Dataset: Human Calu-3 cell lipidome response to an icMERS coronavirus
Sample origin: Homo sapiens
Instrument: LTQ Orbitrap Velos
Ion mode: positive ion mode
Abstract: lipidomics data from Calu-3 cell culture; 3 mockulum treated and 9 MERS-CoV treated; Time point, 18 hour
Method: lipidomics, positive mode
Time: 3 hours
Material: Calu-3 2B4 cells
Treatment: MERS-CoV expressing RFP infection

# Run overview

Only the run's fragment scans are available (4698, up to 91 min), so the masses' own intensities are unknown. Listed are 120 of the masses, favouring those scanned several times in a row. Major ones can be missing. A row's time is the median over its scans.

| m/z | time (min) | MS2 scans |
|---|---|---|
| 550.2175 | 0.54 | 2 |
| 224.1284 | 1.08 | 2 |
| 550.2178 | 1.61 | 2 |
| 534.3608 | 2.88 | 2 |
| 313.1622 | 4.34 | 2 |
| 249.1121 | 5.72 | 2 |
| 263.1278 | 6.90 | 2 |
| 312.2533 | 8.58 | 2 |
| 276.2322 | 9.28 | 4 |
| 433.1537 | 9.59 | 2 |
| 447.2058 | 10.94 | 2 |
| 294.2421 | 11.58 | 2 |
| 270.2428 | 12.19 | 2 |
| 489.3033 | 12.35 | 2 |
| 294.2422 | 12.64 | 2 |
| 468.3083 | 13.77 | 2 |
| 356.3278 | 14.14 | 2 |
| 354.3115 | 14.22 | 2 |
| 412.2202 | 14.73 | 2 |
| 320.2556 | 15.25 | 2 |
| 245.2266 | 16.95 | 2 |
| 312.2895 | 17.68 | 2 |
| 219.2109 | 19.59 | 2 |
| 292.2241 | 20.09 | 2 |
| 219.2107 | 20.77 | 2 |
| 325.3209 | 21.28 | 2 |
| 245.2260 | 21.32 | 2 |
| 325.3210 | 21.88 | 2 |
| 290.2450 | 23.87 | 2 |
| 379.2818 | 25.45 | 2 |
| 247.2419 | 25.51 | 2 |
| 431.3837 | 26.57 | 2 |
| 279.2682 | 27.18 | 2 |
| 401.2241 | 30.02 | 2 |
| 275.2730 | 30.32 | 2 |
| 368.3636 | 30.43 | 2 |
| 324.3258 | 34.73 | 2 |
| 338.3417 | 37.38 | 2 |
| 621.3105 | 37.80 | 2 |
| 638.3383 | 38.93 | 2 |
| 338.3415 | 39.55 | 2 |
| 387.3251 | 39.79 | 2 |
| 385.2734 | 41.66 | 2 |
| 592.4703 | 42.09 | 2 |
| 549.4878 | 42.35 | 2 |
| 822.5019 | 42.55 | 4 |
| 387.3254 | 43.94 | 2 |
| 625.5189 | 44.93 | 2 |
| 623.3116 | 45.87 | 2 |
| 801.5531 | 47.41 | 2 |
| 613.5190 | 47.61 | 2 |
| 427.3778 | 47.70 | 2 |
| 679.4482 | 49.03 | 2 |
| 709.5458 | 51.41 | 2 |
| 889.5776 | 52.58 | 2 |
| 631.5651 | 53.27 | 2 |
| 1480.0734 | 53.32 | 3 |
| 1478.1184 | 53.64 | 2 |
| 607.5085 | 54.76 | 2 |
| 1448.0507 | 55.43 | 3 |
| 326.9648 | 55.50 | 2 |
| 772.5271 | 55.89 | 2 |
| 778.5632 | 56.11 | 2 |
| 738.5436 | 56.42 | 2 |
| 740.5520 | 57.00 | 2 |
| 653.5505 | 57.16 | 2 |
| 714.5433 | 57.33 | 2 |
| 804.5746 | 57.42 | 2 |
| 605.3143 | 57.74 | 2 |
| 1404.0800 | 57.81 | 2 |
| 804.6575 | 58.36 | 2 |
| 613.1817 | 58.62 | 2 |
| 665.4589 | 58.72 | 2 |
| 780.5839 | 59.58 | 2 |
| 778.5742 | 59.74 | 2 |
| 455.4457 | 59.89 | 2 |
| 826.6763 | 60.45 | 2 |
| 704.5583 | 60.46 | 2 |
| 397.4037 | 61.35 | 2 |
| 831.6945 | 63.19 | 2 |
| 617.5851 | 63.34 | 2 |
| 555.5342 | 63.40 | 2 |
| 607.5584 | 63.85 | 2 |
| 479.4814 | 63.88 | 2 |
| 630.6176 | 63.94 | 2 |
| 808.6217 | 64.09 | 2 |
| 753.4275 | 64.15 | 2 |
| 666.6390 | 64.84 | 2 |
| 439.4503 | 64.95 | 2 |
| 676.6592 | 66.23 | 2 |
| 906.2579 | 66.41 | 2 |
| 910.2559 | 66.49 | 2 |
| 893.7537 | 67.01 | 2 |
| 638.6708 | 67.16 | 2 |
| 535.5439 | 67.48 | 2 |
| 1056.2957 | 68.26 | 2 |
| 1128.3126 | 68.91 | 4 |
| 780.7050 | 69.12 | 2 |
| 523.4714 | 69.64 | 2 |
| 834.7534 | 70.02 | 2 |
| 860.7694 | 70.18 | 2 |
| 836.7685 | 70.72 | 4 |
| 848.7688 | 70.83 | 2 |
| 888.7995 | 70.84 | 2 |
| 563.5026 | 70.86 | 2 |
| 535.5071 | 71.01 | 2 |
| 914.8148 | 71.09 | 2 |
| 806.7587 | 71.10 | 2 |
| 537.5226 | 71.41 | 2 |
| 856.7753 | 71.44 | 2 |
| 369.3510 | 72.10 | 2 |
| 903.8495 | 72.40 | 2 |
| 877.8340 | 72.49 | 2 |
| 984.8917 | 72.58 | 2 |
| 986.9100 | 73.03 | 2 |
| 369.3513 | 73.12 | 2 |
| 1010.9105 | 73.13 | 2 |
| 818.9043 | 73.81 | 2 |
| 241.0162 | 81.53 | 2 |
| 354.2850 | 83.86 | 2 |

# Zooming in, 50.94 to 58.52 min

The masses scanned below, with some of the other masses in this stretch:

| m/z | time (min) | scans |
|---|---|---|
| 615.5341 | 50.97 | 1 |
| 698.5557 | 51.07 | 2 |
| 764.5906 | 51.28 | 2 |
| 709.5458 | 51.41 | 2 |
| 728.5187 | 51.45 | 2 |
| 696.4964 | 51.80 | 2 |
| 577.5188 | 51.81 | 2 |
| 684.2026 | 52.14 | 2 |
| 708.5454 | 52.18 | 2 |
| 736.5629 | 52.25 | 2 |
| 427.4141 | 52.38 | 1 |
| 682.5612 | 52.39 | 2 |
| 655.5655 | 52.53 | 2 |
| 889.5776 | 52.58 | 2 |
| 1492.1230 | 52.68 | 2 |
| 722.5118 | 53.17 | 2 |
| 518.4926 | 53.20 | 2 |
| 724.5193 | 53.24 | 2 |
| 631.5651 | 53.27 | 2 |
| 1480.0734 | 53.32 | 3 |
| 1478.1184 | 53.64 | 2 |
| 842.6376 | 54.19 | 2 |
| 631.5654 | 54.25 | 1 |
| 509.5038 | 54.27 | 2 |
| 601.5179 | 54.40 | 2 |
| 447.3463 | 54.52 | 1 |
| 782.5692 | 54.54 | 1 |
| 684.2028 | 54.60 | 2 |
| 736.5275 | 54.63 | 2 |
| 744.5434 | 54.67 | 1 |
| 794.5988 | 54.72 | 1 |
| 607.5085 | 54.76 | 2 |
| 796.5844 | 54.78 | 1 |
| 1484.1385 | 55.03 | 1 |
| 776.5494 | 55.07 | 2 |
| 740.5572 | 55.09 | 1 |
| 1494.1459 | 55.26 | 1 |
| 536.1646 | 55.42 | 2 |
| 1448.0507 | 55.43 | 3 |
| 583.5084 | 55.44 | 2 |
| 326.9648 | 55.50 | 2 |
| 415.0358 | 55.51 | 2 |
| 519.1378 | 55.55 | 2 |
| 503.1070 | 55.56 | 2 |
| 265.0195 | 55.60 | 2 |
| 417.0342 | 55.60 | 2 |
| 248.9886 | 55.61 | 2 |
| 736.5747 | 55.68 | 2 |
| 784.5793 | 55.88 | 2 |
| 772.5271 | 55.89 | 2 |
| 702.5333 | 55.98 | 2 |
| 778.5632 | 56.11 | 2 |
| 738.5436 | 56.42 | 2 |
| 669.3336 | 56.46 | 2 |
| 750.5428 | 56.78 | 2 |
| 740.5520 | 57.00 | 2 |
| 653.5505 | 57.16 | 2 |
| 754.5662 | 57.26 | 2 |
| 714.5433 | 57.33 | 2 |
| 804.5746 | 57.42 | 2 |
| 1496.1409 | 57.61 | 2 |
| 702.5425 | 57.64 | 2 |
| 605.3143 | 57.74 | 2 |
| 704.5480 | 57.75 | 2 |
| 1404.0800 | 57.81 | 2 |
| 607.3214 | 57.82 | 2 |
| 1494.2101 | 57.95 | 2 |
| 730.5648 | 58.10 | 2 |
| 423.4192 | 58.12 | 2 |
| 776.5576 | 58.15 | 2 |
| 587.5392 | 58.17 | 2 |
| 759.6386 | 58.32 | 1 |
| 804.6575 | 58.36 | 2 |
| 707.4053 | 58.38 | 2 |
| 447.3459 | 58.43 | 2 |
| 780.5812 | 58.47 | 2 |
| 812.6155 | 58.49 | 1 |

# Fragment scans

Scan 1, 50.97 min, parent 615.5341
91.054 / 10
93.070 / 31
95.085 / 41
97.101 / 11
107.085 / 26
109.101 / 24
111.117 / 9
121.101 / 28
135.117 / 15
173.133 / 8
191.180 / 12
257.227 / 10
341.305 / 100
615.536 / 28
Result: Ion formula probably C40H71O4+.
Peaks: 615.536 C40H71O4+ precursor | 341.305 C21H41O3+ | 257.227 C19H29+ | 191.180 C14H23+ | 173.133 C13H17+ | 135.117 C10H15+ | 121.101 C9H13+ | 111.117 C8H15+ | 109.101 C8H13+ | 107.085 C8H11+ | 97.101 C7H13+ | 95.085 C7H11+ | 93.070 C7H9+ | 91.054 C7H7+

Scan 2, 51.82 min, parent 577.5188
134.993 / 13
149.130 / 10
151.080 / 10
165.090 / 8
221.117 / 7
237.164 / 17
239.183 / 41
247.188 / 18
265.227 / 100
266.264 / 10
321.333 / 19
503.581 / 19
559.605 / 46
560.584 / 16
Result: Ion formula probably C37H69O4+.

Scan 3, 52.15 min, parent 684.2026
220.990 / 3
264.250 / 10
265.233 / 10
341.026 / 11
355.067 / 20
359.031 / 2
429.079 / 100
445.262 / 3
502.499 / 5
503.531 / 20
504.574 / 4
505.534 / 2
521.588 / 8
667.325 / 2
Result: Likely siloxane background ion. A better scan would help confirm this.

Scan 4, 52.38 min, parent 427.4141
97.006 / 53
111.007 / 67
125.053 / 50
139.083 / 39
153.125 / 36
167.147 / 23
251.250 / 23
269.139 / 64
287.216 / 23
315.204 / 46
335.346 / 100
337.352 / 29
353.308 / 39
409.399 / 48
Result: Ion formula probably C27H55O3+. Another ion of the same compound would help confirm this. Some main peaks are unassigned, so the spectrum may be mixed.

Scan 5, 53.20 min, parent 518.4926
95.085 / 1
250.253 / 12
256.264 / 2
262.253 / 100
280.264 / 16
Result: Ion formula C34H64NO2+; adduct and structure open.
Peaks: 280.264 C18H34NO+ | 262.253 C18H32N+ | 250.253 C17H32N+

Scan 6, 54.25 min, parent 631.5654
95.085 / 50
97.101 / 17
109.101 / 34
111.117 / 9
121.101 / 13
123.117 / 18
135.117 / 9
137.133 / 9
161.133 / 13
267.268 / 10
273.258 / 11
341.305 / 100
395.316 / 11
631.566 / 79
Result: Ion C41H75O4+, likely [M+H-H2O]+ of C41H76O5; structure open.
Peaks: 631.566 C41H75O4+ precursor | 395.316 C24H43O4+ | 341.305 C21H41O3+ | 273.258 C20H33+ | 267.268 C18H35O+ | 161.133 C12H17+ | 137.133 C10H17+ | 135.117 C10H15+ | 123.117 C9H15+ | 121.101 C9H13+ | 111.117 C8H15+ | 109.101 C8H13+ | 97.101 C7H13+ | 95.085 C7H11+

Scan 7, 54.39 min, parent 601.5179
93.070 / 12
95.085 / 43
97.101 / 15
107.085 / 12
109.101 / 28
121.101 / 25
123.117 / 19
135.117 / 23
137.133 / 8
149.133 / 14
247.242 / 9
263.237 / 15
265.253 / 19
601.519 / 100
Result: Ion C39H69O4+, likely [M+H-H2O]+ of C39H70O5; structure open.
Peaks: 601.519 C39H69O4+ precursor | 265.253 C18H33O+ | 263.237 C18H31O+ | 247.242 C18H31+ | 149.133 C11H17+ | 137.133 C10H17+ | 135.117 C10H15+ | 123.117 C9H15+ | 121.101 C9H13+ | 109.101 C8H13+ | 107.085 C8H11+ | 97.101 C7H13+ | 95.085 C7H11+ | 93.070 C7H9+

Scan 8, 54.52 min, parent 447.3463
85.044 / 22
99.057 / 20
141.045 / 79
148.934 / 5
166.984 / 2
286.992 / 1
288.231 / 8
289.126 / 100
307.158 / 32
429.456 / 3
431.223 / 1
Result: Ion formula probably C28H47O4+. A better scan would help confirm this. Some main peaks are unassigned, so the spectrum may be mixed.

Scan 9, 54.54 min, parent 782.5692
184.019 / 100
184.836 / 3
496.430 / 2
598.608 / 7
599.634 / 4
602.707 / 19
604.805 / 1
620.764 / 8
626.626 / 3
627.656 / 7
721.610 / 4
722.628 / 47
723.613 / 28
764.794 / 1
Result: Ion formula C44H81NO8P+; adduct and structure open. Some main peaks are unassigned, so the spectrum may be mixed.

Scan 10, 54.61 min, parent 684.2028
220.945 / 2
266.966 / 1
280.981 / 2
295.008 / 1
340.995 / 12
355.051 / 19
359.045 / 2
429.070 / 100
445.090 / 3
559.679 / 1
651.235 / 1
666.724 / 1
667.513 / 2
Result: Likely siloxane background ion. A better scan would help confirm this.

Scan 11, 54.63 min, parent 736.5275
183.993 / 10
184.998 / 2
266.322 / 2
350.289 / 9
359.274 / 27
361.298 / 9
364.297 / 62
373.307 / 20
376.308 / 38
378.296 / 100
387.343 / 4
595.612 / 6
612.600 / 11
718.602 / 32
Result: Ion formula C42H75NO7P+; adduct and structure open. A better scan would help confirm this.

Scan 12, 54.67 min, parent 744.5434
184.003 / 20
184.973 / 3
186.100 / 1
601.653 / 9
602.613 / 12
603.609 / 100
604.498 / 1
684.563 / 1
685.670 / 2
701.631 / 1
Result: Ion formula probably C41H77NO8P+. What was isolated is the M+2 isotope of that ion.

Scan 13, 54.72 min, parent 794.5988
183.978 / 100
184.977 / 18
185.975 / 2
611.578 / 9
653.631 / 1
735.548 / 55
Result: Ion formula probably C46H83NO7P+. What was isolated is the M+2 isotope of that ion.

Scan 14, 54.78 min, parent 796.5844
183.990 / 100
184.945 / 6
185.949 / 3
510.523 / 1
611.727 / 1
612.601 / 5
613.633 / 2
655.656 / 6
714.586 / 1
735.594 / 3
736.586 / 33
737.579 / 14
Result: Ion formula probably C45H83NO8P+. A better scan would help confirm this. Some main peaks are unassigned, so the spectrum may be mixed.

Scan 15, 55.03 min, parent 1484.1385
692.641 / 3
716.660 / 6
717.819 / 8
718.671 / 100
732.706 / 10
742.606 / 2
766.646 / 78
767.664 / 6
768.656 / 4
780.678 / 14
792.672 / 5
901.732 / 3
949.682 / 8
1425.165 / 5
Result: Ion formula probably C84H161N2O14P2+. Another ion of the same compound would help confirm this. Some main peaks are unassigned, so the spectrum may be mixed.

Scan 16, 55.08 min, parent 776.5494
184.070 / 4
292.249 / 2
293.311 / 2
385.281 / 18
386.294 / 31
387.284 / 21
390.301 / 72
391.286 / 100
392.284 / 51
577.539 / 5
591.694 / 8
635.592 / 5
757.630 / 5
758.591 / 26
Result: Ion formula probably C45H77NO7P+. What was isolated is the M+2 isotope of that ion.

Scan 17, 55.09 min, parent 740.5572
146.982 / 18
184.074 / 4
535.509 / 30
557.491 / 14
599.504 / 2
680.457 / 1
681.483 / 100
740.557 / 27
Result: A weak lead: PC O-32:1, C40H80NO7P, [M+Na]+.
Peaks: 740.557 C40H80NNaO7P+ precursor | 681.483 C37H71NaO7P+ loss of C3H9N | 535.509 C35H67O3+ | 146.982 C2H5NaO4P+

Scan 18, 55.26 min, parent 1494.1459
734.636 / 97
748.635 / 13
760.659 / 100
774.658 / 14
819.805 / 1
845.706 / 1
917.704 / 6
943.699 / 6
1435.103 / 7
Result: Ion formula probably C80H164N2NaO16P2+. Another ion of the same compound would help confirm this. Some main peaks are unassigned, so the spectrum may be mixed.

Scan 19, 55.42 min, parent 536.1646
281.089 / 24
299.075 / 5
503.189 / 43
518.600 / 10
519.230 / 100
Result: Likely siloxane background ion. A better scan would help confirm this.

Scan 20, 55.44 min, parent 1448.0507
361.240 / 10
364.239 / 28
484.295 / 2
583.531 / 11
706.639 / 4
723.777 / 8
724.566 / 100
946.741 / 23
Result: Ion formula probably C82H149N2O14P2+. Another ion of the same compound would help confirm this. Some main peaks are unassigned, so the spectrum may be mixed.

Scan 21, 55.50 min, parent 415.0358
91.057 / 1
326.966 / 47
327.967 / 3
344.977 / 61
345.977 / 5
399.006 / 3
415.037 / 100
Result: Likely inorganic or metal-containing ion.

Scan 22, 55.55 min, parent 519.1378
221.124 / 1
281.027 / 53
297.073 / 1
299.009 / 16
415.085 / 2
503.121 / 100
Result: Likely siloxane background ion. A better scan would help confirm this.

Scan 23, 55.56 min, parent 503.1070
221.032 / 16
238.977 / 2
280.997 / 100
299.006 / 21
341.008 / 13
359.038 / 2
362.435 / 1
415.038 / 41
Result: Likely siloxane background ion. A better scan would help confirm this.

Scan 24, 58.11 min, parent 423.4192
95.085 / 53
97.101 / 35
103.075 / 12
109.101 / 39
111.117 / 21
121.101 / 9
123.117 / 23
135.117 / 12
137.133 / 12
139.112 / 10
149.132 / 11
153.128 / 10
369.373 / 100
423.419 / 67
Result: Best formula C28H54O2 as [M+H]+; not identified further.
Peaks: 423.419 C28H55O2+ precursor | 369.373 C24H49O2+ loss of C4H6 | 153.128 C10H17O+ | 149.132 C11H17+ | 139.112 C9H15O+ | 137.133 C10H17+ | 135.117 C10H15+ | 123.117 C9H15+ | 121.101 C9H13+ | 111.117 C8H15+ | 109.101 C8H13+ | 103.075 C5H11O2+ | 97.101 C7H13+ | 95.085 C7H11+

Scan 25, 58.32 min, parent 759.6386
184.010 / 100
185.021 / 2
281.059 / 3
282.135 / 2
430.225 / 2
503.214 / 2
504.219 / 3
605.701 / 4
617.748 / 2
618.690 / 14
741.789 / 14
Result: Ion formula probably C43H88N2O6P+. A better scan would help confirm this.

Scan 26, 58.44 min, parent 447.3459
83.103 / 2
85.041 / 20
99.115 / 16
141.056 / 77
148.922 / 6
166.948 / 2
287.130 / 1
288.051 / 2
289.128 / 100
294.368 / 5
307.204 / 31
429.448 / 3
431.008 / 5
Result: Ion formula probably C28H47O4+. A better scan would help confirm this. Some main peaks are unassigned, so the spectrum may be mixed.

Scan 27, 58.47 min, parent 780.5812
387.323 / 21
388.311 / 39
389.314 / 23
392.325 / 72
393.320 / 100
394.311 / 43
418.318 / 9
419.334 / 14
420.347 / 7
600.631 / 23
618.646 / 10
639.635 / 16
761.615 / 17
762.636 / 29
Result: Ion formula probably C45H81NO7P+. What was isolated is the M+2 isotope of that ion.

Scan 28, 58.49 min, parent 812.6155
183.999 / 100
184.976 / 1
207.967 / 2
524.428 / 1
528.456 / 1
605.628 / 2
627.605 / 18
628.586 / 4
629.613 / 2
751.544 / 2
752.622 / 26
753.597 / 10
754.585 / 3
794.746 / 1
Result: Ion formula probably C46H87NO8P+. A better scan would help confirm this.

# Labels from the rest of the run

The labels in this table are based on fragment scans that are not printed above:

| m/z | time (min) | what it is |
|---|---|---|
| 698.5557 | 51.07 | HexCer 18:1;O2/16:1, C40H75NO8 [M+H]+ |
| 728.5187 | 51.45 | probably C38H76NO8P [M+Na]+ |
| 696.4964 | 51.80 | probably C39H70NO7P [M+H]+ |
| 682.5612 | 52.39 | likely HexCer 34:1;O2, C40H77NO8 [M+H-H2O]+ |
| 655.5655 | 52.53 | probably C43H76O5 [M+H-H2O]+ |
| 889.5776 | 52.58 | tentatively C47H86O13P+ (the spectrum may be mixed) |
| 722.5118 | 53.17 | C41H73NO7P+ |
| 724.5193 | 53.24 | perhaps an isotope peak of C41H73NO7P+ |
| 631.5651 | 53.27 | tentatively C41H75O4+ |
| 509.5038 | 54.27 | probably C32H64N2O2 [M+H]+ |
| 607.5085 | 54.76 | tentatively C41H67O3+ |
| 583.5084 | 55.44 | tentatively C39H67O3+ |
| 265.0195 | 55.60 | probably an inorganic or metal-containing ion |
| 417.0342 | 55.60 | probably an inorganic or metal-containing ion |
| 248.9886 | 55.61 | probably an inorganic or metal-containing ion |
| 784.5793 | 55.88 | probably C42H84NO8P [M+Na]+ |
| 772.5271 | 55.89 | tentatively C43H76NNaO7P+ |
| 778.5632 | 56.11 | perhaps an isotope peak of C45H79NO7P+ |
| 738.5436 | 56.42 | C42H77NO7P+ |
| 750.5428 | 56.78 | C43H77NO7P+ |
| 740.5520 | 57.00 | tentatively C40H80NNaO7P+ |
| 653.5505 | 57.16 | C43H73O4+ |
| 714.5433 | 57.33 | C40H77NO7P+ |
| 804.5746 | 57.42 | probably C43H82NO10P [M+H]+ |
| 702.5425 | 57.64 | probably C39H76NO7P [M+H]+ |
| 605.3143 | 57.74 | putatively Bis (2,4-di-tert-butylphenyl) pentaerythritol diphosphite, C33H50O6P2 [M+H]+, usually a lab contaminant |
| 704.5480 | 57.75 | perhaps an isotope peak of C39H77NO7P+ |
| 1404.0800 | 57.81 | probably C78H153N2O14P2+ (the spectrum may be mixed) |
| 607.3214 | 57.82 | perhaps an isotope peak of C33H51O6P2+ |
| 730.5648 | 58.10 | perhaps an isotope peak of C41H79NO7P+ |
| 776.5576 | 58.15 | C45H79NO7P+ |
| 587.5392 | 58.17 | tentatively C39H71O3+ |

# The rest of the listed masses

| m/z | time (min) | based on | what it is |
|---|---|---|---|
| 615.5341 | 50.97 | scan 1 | tentatively C40H71O4+ |
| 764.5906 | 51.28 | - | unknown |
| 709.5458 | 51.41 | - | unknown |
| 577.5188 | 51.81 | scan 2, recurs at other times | tentatively C37H69O4+ (perhaps background, or a peak's tail) |
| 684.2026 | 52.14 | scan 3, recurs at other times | probably a siloxane background ion (perhaps background, or a peak's tail) |
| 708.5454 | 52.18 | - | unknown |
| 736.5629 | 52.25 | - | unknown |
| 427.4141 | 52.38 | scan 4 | tentatively C27H55O3+ (the spectrum may be mixed) |
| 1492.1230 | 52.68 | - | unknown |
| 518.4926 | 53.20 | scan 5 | C34H64NO2+ |
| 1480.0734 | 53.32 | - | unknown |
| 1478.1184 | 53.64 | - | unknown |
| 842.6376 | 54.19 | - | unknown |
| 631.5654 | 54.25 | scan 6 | probably C41H76O5 [M+H-H2O]+ |
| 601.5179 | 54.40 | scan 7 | probably C39H70O5 [M+H-H2O]+ |
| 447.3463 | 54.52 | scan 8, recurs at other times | tentatively C28H47O4+ (the spectrum may be mixed) (perhaps background, or a peak's tail) |
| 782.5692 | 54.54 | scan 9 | probably C44H81NO8P+ (the spectrum may be mixed) |
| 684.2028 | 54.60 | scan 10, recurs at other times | probably a siloxane background ion (perhaps background, or a peak's tail) |
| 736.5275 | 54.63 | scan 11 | probably C42H75NO7P+ |
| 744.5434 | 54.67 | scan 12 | perhaps an isotope peak of C41H77NO8P+ |
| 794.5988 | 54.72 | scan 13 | perhaps an isotope peak of C46H83NO7P+ |
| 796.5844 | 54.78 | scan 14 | tentatively C45H83NO8P+ (the spectrum may be mixed) |
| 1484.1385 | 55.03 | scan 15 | tentatively C84H161N2O14P2+ (the spectrum may be mixed) |
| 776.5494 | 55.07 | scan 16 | perhaps an isotope peak of C45H77NO7P+ |
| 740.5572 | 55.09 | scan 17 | tentatively PC O-32:1, C40H80NO7P [M+Na]+ |
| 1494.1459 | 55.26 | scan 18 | tentatively C80H164N2NaO16P2+ (the spectrum may be mixed) |
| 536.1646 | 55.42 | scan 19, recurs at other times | probably a siloxane background ion (perhaps background, or a peak's tail) |
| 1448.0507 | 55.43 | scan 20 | tentatively C82H149N2O14P2+ (the spectrum may be mixed) |
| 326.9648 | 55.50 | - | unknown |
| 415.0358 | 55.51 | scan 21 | probably an inorganic or metal-containing ion |
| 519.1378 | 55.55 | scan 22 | probably a siloxane background ion |
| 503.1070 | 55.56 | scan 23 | probably a siloxane background ion |
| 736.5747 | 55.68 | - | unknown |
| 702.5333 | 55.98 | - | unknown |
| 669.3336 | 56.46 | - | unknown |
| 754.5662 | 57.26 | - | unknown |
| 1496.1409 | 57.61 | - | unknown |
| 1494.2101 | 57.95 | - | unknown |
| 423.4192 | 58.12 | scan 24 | probably C28H54O2 [M+H]+ |
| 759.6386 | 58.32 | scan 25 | tentatively C43H88N2O6P+ |
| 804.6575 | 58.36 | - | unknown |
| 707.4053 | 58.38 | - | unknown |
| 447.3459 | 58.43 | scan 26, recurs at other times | tentatively C28H47O4+ (the spectrum may be mixed) (perhaps background, or a peak's tail) |
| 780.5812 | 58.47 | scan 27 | perhaps an isotope peak of C45H81NO7P+ |
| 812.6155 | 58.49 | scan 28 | tentatively C46H87NO8P+ |